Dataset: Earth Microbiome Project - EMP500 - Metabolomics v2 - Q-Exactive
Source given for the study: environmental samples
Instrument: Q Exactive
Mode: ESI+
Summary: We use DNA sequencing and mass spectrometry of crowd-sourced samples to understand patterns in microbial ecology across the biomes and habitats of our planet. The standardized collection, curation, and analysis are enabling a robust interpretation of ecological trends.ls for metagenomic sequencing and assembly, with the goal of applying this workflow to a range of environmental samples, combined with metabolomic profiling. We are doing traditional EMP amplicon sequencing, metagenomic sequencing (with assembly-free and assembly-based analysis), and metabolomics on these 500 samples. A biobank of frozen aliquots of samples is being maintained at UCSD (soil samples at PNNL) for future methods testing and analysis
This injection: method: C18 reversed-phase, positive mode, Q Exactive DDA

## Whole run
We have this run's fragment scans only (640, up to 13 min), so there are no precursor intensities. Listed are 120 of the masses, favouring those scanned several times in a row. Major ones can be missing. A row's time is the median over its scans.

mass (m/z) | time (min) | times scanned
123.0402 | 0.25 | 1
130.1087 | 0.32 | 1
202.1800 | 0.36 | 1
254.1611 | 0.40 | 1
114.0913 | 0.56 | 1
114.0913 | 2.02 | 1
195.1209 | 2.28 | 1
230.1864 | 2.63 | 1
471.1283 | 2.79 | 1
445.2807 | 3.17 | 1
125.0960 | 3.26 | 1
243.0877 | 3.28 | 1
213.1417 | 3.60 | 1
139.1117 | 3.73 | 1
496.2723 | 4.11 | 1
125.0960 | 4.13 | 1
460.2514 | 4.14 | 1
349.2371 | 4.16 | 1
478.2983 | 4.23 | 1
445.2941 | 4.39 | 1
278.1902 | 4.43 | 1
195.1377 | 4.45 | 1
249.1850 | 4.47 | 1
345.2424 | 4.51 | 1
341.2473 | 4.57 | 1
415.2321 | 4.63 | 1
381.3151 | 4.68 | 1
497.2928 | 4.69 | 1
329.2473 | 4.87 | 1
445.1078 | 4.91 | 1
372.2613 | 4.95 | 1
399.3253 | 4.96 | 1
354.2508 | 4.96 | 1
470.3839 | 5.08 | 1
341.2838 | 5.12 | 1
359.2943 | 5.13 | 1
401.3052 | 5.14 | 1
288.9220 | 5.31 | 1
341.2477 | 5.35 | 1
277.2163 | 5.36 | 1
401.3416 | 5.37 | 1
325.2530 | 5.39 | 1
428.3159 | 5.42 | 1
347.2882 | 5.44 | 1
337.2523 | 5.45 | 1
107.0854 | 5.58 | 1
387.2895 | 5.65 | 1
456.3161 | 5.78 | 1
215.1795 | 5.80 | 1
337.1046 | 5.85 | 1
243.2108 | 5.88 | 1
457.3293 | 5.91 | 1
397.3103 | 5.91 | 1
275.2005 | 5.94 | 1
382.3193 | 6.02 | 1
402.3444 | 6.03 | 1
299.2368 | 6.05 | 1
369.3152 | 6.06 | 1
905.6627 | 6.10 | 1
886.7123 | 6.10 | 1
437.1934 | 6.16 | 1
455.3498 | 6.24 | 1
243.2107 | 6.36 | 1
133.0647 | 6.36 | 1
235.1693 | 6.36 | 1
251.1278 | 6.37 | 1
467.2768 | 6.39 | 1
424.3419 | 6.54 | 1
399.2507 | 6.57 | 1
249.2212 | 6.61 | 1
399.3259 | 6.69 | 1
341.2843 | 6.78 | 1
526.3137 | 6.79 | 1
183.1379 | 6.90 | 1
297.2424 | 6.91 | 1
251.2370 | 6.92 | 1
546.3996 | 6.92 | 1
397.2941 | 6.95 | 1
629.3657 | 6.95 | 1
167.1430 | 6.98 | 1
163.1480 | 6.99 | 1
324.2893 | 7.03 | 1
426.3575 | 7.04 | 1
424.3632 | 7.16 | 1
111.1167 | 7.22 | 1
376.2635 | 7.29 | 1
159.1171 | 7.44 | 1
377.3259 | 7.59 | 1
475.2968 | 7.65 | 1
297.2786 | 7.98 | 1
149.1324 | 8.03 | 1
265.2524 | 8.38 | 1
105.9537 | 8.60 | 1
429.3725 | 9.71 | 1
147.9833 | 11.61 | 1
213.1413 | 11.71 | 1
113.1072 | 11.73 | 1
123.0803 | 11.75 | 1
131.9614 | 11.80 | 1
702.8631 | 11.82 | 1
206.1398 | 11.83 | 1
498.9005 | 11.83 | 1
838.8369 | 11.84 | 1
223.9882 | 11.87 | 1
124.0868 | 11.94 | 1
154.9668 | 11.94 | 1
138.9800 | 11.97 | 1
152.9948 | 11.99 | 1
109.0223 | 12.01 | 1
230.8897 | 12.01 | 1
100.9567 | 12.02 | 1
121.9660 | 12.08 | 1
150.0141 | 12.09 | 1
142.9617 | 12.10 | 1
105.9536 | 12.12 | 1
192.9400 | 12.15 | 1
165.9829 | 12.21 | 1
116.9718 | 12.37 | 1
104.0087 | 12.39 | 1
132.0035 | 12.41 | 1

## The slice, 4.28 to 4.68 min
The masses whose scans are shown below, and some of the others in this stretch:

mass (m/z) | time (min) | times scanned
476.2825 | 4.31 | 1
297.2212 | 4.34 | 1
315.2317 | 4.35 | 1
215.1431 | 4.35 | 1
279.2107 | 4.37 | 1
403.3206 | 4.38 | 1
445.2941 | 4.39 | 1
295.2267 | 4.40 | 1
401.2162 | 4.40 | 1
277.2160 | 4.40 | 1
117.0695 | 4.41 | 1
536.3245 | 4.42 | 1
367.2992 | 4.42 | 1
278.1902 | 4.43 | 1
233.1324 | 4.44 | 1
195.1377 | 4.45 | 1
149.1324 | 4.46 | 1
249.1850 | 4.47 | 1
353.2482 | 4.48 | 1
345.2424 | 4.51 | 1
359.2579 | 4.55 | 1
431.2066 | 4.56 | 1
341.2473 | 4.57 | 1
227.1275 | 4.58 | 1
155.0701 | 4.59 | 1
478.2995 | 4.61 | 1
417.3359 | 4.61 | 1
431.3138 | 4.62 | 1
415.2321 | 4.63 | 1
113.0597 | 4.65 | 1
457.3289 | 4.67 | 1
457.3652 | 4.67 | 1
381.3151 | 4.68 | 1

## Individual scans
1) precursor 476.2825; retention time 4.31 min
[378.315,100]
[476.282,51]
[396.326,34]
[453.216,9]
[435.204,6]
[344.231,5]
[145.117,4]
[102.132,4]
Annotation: Ion formula probably C27H42NO4S+. This scan alone may not settle the call.
Peak formulas, by exact mass: 378.315 C27H40N+; 396.326 C27H42NO+; 476.282 C27H42NO4S+ precursor

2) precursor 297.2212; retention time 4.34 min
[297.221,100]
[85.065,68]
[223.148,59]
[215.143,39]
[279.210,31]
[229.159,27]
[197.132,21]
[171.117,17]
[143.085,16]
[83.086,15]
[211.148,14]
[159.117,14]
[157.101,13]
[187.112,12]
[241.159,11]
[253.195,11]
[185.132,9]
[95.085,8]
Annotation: Composition C21H29O+; not identified further.
Peak formulas, by exact mass: 83.086 C6H11+; 85.065 C5H9O+; 95.085 C7H11+; 143.085 C11H11+; 157.101 C12H13+; 159.117 C12H15+; 171.117 C13H15+; 185.132 C14H17+; 187.112 C13H15O+; 197.132 C15H17+; 211.148 C16H19+; 215.143 C15H19O+; 223.148 C17H19+; 229.159 C16H21O+; 241.159 C17H21O+; 253.195 C19H25+; 279.210 C21H27+; 297.221 C21H29O+ precursor

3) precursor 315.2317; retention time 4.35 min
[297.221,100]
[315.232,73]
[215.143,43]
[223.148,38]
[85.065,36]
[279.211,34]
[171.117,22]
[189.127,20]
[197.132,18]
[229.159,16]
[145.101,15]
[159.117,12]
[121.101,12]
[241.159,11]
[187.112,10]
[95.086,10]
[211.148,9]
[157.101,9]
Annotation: Composition C21H31O2+; not identified further.
Peak formulas, by exact mass: 85.065 C5H9O+; 95.086 C7H11+; 121.101 C9H13+; 145.101 C11H13+; 157.101 C12H13+; 159.117 C12H15+; 171.117 C13H15+; 187.112 C13H15O+; 189.127 C13H17O+; 197.132 C15H17+; 211.148 C16H19+; 215.143 C15H19O+; 229.159 C16H21O+; 241.159 C17H21O+; 279.211 C21H27+; 297.221 C21H29O+; 315.232 C21H31O2+ precursor

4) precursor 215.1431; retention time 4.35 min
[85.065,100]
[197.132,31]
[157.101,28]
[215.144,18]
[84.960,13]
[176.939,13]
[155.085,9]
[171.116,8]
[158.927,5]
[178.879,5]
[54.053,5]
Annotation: Composition C15H19O+; not identified further.
Peak formulas, by exact mass: 85.065 C5H9O+; 155.085 C12H11+; 157.101 C12H13+; 171.116 C13H15+; 197.132 C15H17+; 215.144 C15H19O+ precursor

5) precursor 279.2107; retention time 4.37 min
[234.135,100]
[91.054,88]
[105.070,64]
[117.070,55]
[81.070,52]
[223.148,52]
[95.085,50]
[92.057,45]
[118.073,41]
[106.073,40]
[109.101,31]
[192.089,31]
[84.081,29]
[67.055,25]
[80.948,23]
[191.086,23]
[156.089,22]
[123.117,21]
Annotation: Neutral losses: C4H8 to 223.148. Fragments with one fitting formula: 123.117 C9H15+, 117.070 C9H9+, 109.101 C8H13+, 105.070 C8H9+, 95.085 C7H11+, 91.054 C7H7+, 81.070 C6H9+, 67.055 C5H7+. Commonly read as 91.054 (benzyl or tropylium), though other structures fit.

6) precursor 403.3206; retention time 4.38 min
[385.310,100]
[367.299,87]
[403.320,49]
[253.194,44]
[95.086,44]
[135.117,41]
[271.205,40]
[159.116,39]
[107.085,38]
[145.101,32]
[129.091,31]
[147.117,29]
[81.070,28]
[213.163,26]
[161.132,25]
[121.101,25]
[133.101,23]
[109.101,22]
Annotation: Composition C26H43O3+; not identified further.
Peak formulas, by exact mass: 81.070 C6H9+; 95.086 C7H11+; 107.085 C8H11+; 109.101 C8H13+; 121.101 C9H13+; 129.091 C7H13O2+; 133.101 C10H13+; 135.117 C10H15+; 145.101 C11H13+; 147.117 C11H15+; 159.116 C12H15+; 161.132 C12H17+; 213.163 C16H21+; 271.205 C19H27O+; 367.299 C26H39O+; 385.310 C26H41O2+; 403.320 C26H43O3+ precursor

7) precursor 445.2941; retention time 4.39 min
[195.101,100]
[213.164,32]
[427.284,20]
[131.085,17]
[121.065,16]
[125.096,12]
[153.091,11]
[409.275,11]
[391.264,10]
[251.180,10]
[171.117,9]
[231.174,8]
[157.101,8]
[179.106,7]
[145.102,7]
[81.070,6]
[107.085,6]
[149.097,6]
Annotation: Composition C27H41O5+; not identified further.
Peak formulas, by exact mass: 81.070 C6H9+; 107.085 C8H11+; 121.065 C8H9O+; 125.096 C8H13O+; 131.085 C10H11+; 145.102 C11H13+; 149.097 C10H13O+; 153.091 C9H13O2+; 157.101 C12H13+; 171.117 C13H15+; 195.101 C11H15O3+; 213.164 C16H21+; 231.174 C16H23O+; 251.180 C19H23+; 391.264 C27H35O2+; 427.284 C27H39O4+

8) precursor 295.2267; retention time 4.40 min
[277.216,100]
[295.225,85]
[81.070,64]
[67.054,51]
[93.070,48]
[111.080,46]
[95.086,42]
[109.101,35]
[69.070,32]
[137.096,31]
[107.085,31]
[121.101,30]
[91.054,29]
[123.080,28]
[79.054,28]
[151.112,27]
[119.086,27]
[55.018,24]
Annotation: A weak lead: FA 18:3;O, C18H30O3, [M+H]+.
Peak formulas, by exact mass: 55.018 C3H3O+; 67.054 C5H7+; 69.070 C5H9+; 79.054 C6H7+; 81.070 C6H9+; 91.054 C7H7+; 93.070 C7H9+; 95.086 C7H11+; 107.085 C8H11+; 109.101 C8H13+; 111.080 C7H11O+; 119.086 C9H11+; 121.101 C9H13+; 123.080 C8H11O+; 137.096 C9H13O+; 151.112 C10H15O+; 277.216 C18H29O2+; 295.225 C18H31O3+ precursor

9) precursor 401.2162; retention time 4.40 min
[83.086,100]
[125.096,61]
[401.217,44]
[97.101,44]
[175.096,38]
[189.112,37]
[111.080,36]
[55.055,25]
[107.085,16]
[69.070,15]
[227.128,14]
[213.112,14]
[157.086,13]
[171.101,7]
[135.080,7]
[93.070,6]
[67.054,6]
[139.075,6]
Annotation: Ion formula probably C20H33O8+.
Peak formulas, by exact mass: 55.055 C4H7+; 67.054 C5H7+; 69.070 C5H9+; 83.086 C6H11+; 93.070 C7H9+; 97.101 C7H13+; 107.085 C8H11+; 111.080 C7H11O+; 125.096 C8H13O+; 135.080 C9H11O+; 139.075 C8H11O2+; 157.086 C8H13O3+; 171.101 C9H15O3+; 175.096 C8H15O4+; 189.112 C9H17O4+; 213.112 C11H17O4+; 227.128 C12H19O4+; 401.217 C20H33O8+ precursor

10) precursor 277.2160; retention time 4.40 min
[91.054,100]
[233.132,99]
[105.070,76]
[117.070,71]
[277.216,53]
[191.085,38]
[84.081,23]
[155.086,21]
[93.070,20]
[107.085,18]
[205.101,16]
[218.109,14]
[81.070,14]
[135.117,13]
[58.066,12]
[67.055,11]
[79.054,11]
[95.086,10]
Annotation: Appears at about the same time as scan 8, and together they fit one molecule, C18H30O3, as [M+H]+ there and [M+H-H2O]+ here. Without that clue: Fragments with one fitting formula: 135.117 C10H15+, 117.070 C9H9+, 107.085 C8H11+, 105.070 C8H9+, 95.086 C7H11+, 93.070 C7H9+, 91.054 C7H7+, 84.081 C5H10N+, 81.070 C6H9+, 79.054 C6H7+, 67.055 C5H7+. Commonly read as 91.054 (benzyl or tropylium), 84.081 (lysine or pipecolate immonium), though other structures fit.

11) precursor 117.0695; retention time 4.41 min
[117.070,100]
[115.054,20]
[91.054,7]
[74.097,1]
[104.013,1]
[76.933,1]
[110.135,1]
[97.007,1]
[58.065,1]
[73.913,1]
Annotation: Composition C9H9+; not identified further.

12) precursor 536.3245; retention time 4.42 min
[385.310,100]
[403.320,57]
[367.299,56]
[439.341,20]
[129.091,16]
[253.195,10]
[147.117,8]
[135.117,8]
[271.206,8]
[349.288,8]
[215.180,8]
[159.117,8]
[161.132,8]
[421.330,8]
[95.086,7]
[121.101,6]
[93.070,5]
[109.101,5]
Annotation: Ion formula probably C26H50NO8S+.

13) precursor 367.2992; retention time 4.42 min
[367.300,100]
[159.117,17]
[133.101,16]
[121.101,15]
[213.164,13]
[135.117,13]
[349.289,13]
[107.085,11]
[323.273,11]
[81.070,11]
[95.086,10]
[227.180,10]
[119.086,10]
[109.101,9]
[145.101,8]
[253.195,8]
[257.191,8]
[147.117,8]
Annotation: Composition C26H39O+; not identified further.
Peak formulas, by exact mass: 81.070 C6H9+; 95.086 C7H11+; 107.085 C8H11+; 109.101 C8H13+; 119.086 C9H11+; 121.101 C9H13+; 133.101 C10H13+; 135.117 C10H15+; 145.101 C11H13+; 147.117 C11H15+; 159.117 C12H15+; 213.164 C16H21+; 227.180 C17H23+; 253.195 C19H25+; 257.191 C18H25O+; 323.273 C24H35+; 349.289 C26H37+; 367.300 C26H39O+ precursor

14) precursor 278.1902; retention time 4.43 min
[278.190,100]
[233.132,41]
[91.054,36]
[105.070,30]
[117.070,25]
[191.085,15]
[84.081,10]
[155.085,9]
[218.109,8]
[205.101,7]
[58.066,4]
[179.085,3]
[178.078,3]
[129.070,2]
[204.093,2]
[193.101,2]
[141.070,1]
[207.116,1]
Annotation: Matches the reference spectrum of Amitriptyline. Formula C20H23N, ion [M+H]+, structure CN(C)CCC=C1c2ccccc2CCc2ccccc21.
Peak formulas, by exact mass: 58.066 C3H8N+ dimethyliminium; 84.081 C5H10N+; 91.054 C7H7+ benzyl/tropylium; 105.070 C8H9+; 117.070 C9H9+; 129.070 C10H9+; 141.070 C11H9+; 155.085 C12H11+; 179.085 C14H11+; 191.085 C15H11+; 193.101 C15H13+; 205.101 C16H13+ (*C=C1c2ccccc2CCc2ccccc21); 207.116 C16H15+ (*C=C1c2ccccc2CCc2ccccc21); 218.109 C17H14+•; 233.132 C18H17+; 278.190 C20H24N+ precursor

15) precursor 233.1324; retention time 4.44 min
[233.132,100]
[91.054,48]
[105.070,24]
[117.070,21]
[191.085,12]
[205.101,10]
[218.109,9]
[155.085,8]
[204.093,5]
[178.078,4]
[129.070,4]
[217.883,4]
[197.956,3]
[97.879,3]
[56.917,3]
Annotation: Composition C18H17+; not identified further.
Peak formulas, by exact mass: 91.054 C7H7+; 105.070 C8H9+; 117.070 C9H9+; 129.070 C10H9+; 155.085 C12H11+; 191.085 C15H11+; 204.093 C16H12+•; 205.101 C16H13+; 218.109 C17H14+•; 233.132 C18H17+ precursor

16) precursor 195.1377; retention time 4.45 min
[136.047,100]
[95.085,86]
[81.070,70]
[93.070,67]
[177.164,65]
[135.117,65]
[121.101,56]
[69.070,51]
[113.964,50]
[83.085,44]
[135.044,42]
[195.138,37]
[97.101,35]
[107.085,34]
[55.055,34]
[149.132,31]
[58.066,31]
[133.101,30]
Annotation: Composition C12H19O2+; not identified further.
Peak formulas, by exact mass: 55.055 C4H7+; 69.070 C5H9+; 81.070 C6H9+; 83.085 C6H11+; 93.070 C7H9+; 95.085 C7H11+; 97.101 C7H13+; 107.085 C8H11+; 121.101 C9H13+; 133.101 C10H13+; 135.117 C10H15+; 149.132 C11H17+; 195.138 C12H19O2+ precursor

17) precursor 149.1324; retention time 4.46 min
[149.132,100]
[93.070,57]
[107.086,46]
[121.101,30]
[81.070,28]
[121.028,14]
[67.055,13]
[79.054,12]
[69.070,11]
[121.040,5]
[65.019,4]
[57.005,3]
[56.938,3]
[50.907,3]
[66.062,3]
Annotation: Composition C11H17+; not identified further.
Peak formulas, by exact mass: 67.055 C5H7+; 69.070 C5H9+; 79.054 C6H7+; 81.070 C6H9+; 93.070 C7H9+; 107.086 C8H11+; 121.101 C9H13+; 149.132 C11H17+ precursor

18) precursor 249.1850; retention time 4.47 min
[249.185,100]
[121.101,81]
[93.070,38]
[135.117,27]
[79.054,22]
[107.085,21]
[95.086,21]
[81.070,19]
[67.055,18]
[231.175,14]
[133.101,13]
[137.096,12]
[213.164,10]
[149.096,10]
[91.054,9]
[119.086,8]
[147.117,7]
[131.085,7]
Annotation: Composition C16H25O2+; not identified further.
Peak formulas, by exact mass: 67.055 C5H7+; 79.054 C6H7+; 81.070 C6H9+; 91.054 C7H7+; 93.070 C7H9+; 95.086 C7H11+; 107.085 C8H11+; 119.086 C9H11+; 121.101 C9H13+; 131.085 C10H11+; 133.101 C10H13+; 135.117 C10H15+; 137.096 C9H13O+; 147.117 C11H15+; 149.096 C10H13O+; 213.164 C16H21+; 231.175 C16H23O+; 249.185 C16H25O2+ precursor

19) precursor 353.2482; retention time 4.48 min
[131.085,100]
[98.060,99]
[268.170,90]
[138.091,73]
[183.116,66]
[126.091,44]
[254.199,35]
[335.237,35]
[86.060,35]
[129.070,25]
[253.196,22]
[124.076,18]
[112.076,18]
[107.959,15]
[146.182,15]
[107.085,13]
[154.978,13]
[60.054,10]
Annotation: Ion formula probably C24H33O2+. This scan alone may not settle the call.

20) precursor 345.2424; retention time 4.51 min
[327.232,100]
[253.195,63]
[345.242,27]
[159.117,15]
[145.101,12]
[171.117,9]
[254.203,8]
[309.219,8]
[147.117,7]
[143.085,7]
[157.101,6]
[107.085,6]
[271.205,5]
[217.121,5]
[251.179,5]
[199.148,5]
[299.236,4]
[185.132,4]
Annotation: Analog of androstanedione (CC12CCC3C(CCC4CC(=O)CCC43C)C1CCC2=O); mass difference +56.0262, +C3H4O. Ion C22H33O3+, neutral C22H32O3. The scaffold is a hypothesis.
Peak formulas, by exact mass: 107.085 C8H11+; 145.101 C11H13+; 147.117 C11H15+; 157.101 C12H13+; 159.117 C12H15+; 171.117 C13H15+; 185.132 C14H17+; 217.121 C14H17O2+; 253.195 C19H25+; 271.205 C19H27O+; 299.236 C21H31O+; 327.232 C22H31O2+; 345.242 C22H33O3+ precursor

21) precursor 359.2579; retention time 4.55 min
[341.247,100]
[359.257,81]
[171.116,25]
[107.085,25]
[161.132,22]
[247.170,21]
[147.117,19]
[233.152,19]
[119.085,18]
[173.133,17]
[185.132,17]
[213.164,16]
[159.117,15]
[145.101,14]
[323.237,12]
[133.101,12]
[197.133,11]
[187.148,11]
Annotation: Composition C23H35O3+; not identified further. Likely class: Steroids and steroid derivatives.
Peak formulas, by exact mass: 107.085 C8H11+; 119.085 C9H11+; 133.101 C10H13+; 145.101 C11H13+; 147.117 C11H15+; 159.117 C12H15+; 161.132 C12H17+; 171.116 C13H15+; 173.133 C13H17+; 185.132 C14H17+; 187.148 C14H19+; 197.133 C15H17+; 213.164 C16H21+; 247.170 C16H23O2+; 323.237 C23H31O+; 341.247 C23H33O2+; 359.257 C23H35O3+ precursor

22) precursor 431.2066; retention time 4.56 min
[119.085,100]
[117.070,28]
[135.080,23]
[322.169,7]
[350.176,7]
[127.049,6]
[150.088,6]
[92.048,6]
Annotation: Ion formula probably C24H31O7+.
Peak formulas, by exact mass: 117.070 C9H9+; 119.085 C9H11+; 135.080 C9H11O+

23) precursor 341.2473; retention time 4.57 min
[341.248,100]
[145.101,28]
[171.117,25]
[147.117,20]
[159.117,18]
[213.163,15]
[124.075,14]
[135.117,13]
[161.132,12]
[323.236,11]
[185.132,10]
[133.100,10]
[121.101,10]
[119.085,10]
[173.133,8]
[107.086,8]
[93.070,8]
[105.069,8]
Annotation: Composition C23H33O2+; not identified further.
Peak formulas, by exact mass: 93.070 C7H9+; 105.069 C8H9+; 107.086 C8H11+; 119.085 C9H11+; 121.101 C9H13+; 133.100 C10H13+; 135.117 C10H15+; 145.101 C11H13+; 147.117 C11H15+; 159.117 C12H15+; 161.132 C12H17+; 171.117 C13H15+; 173.133 C13H17+; 185.132 C14H17+; 213.163 C16H21+; 341.248 C23H33O2+ precursor

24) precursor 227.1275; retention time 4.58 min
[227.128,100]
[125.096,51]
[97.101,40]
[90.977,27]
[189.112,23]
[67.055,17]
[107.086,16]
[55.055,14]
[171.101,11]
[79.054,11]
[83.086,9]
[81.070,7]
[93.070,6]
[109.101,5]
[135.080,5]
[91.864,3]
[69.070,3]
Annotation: Composition C12H19O4+; not identified further.
Peak formulas, by exact mass: 55.055 C4H7+; 67.055 C5H7+; 69.070 C5H9+; 79.054 C6H7+; 81.070 C6H9+; 83.086 C6H11+; 93.070 C7H9+; 97.101 C7H13+; 107.086 C8H11+; 109.101 C8H13+; 125.096 C8H13O+; 135.080 C9H11O+; 171.101 C9H15O3+; 189.112 C9H17O4+; 227.128 C12H19O4+ precursor

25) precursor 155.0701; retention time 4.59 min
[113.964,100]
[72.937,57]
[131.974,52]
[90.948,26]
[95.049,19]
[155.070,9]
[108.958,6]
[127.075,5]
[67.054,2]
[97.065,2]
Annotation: Composition C8H11O3+; not identified further. Much of the strong signal is not assigned to this ion.

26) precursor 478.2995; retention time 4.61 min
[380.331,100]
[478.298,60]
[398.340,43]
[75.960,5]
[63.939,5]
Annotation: Ion formula probably C27H44NO4S+. This scan alone may not settle the call.
Peak formulas, by exact mass: 380.331 C27H42N+; 478.298 C27H44NO4S+ precursor

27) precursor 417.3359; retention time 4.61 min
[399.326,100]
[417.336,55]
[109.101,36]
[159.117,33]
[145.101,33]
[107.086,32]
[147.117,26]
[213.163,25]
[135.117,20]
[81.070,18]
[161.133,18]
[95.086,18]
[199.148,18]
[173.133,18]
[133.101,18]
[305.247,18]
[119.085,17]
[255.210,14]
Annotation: Ion C27H45O3+, likely [M+H-2H2O]+ of C27H48O5; structure open.
Peak formulas, by exact mass: 81.070 C6H9+; 95.086 C7H11+; 107.086 C8H11+; 109.101 C8H13+; 119.085 C9H11+; 133.101 C10H13+; 135.117 C10H15+; 145.101 C11H13+; 147.117 C11H15+; 159.117 C12H15+; 161.133 C12H17+; 173.133 C13H17+; 199.148 C15H19+; 213.163 C16H21+; 255.210 C19H27+; 305.247 C20H33O2+; 399.326 C27H43O2+; 417.336 C27H45O3+ precursor
Possible structures for C27H48O5 [M+H-2H2O]+ (probability): CC(CO)CC(O)CC(C)C1CCC2C3C(O)CC4CC(O)CCC4(C)C3CC(O)C12C (0.06); Latimerol, CC(CCCC(CO)CO)C1CCC2C3C(O)CC4CC(O)CCC4(C)C3CC(O)C12C (0.05); 5beta-Bufol, CC(CCCC(C)(O)CO)C1CCC2C3C(O)CC4CC(O)CCC4(C)C3CC(O)C12C (0.04); not listed (0.85)

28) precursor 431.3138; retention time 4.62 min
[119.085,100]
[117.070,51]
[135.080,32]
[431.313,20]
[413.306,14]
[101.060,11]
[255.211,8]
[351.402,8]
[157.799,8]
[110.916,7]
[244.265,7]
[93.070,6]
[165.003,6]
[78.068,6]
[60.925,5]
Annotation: Ion formula probably C27H43O4+. This scan alone may not settle the call.
Peak formulas, by exact mass: 93.070 C7H9+; 101.060 C5H9O2+; 117.070 C9H9+; 119.085 C9H11+; 135.080 C9H11O+; 255.211 C19H27+; 413.306 C27H41O3+; 431.313 C27H43O4+ precursor

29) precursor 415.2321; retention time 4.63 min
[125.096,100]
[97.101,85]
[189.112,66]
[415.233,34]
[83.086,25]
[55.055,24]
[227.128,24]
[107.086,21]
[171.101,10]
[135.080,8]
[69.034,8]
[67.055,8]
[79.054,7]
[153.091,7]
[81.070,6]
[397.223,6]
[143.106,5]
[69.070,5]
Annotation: Composition C21H35O8+; not identified further.
Peak formulas, by exact mass: 55.055 C4H7+; 67.055 C5H7+; 69.034 C4H5O+; 69.070 C5H9+; 79.054 C6H7+; 81.070 C6H9+; 83.086 C6H11+; 97.101 C7H13+; 107.086 C8H11+; 125.096 C8H13O+; 135.080 C9H11O+; 143.106 C8H15O2+; 153.091 C9H13O2+; 171.101 C9H15O3+; 189.112 C9H17O4+; 227.128 C12H19O4+; 415.233 C21H35O8+ precursor

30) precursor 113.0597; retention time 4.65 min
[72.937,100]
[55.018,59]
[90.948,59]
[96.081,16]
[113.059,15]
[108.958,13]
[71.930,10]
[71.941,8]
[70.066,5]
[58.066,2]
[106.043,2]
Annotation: Composition C6H9O2+; not identified further. This scan alone may not settle the call. Much of the strong signal is not assigned to this ion.

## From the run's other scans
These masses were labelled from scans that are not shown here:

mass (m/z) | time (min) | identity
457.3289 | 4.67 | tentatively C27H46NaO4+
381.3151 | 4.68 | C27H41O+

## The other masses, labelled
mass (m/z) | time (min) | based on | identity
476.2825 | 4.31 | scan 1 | tentatively C27H42NO4S+
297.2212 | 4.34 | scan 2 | C21H29O+
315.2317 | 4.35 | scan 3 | C21H31O2+
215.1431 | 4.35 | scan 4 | C15H19O+
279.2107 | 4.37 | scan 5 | unassigned
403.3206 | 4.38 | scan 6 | C26H43O3+
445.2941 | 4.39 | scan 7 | C27H41O5+
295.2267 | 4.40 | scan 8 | tentatively FA 18:3;O, C18H30O3 [M+H]+
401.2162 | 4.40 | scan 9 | tentatively C20H33O8+
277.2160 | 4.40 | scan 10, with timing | probably [M+H-H2O]+ of the molecule that gives 295.2267 (tentatively FA 18:3;O)
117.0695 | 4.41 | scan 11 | probably C9H9+
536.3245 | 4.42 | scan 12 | tentatively C26H50NO8S+
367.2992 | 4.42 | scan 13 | C26H39O+
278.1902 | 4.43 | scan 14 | putatively Amitriptyline, C20H23N [M+H]+
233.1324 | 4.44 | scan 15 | C18H17+
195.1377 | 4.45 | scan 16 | C12H19O2+
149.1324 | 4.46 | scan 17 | C11H17+
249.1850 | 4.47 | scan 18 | C16H25O2+
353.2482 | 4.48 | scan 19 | tentatively C24H33O2+
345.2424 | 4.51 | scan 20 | C22H33O3+
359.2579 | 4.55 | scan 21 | C23H35O3+
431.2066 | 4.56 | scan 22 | tentatively C24H31O7+
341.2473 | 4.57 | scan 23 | C23H33O2+
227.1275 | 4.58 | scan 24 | C12H19O4+
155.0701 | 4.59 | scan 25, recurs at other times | probably C8H11O3+ (the spectrum may be mixed) (perhaps background, or a peak's tail)
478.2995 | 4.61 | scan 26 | tentatively C27H44NO4S+
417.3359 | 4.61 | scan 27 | probably C27H48O5 [M+H-2H2O]+
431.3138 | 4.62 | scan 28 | tentatively C27H43O4+
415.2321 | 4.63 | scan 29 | C21H35O8+
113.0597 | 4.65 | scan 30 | probably C6H9O2+ (the spectrum may be mixed)
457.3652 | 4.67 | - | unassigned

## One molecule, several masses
- At 4.40 min, 2 masses probably come from one molecule, tentatively FA 18:3;O (C18H30O3): 295.2267 [M+H]+ and 277.2160 [M+H-H2O]+.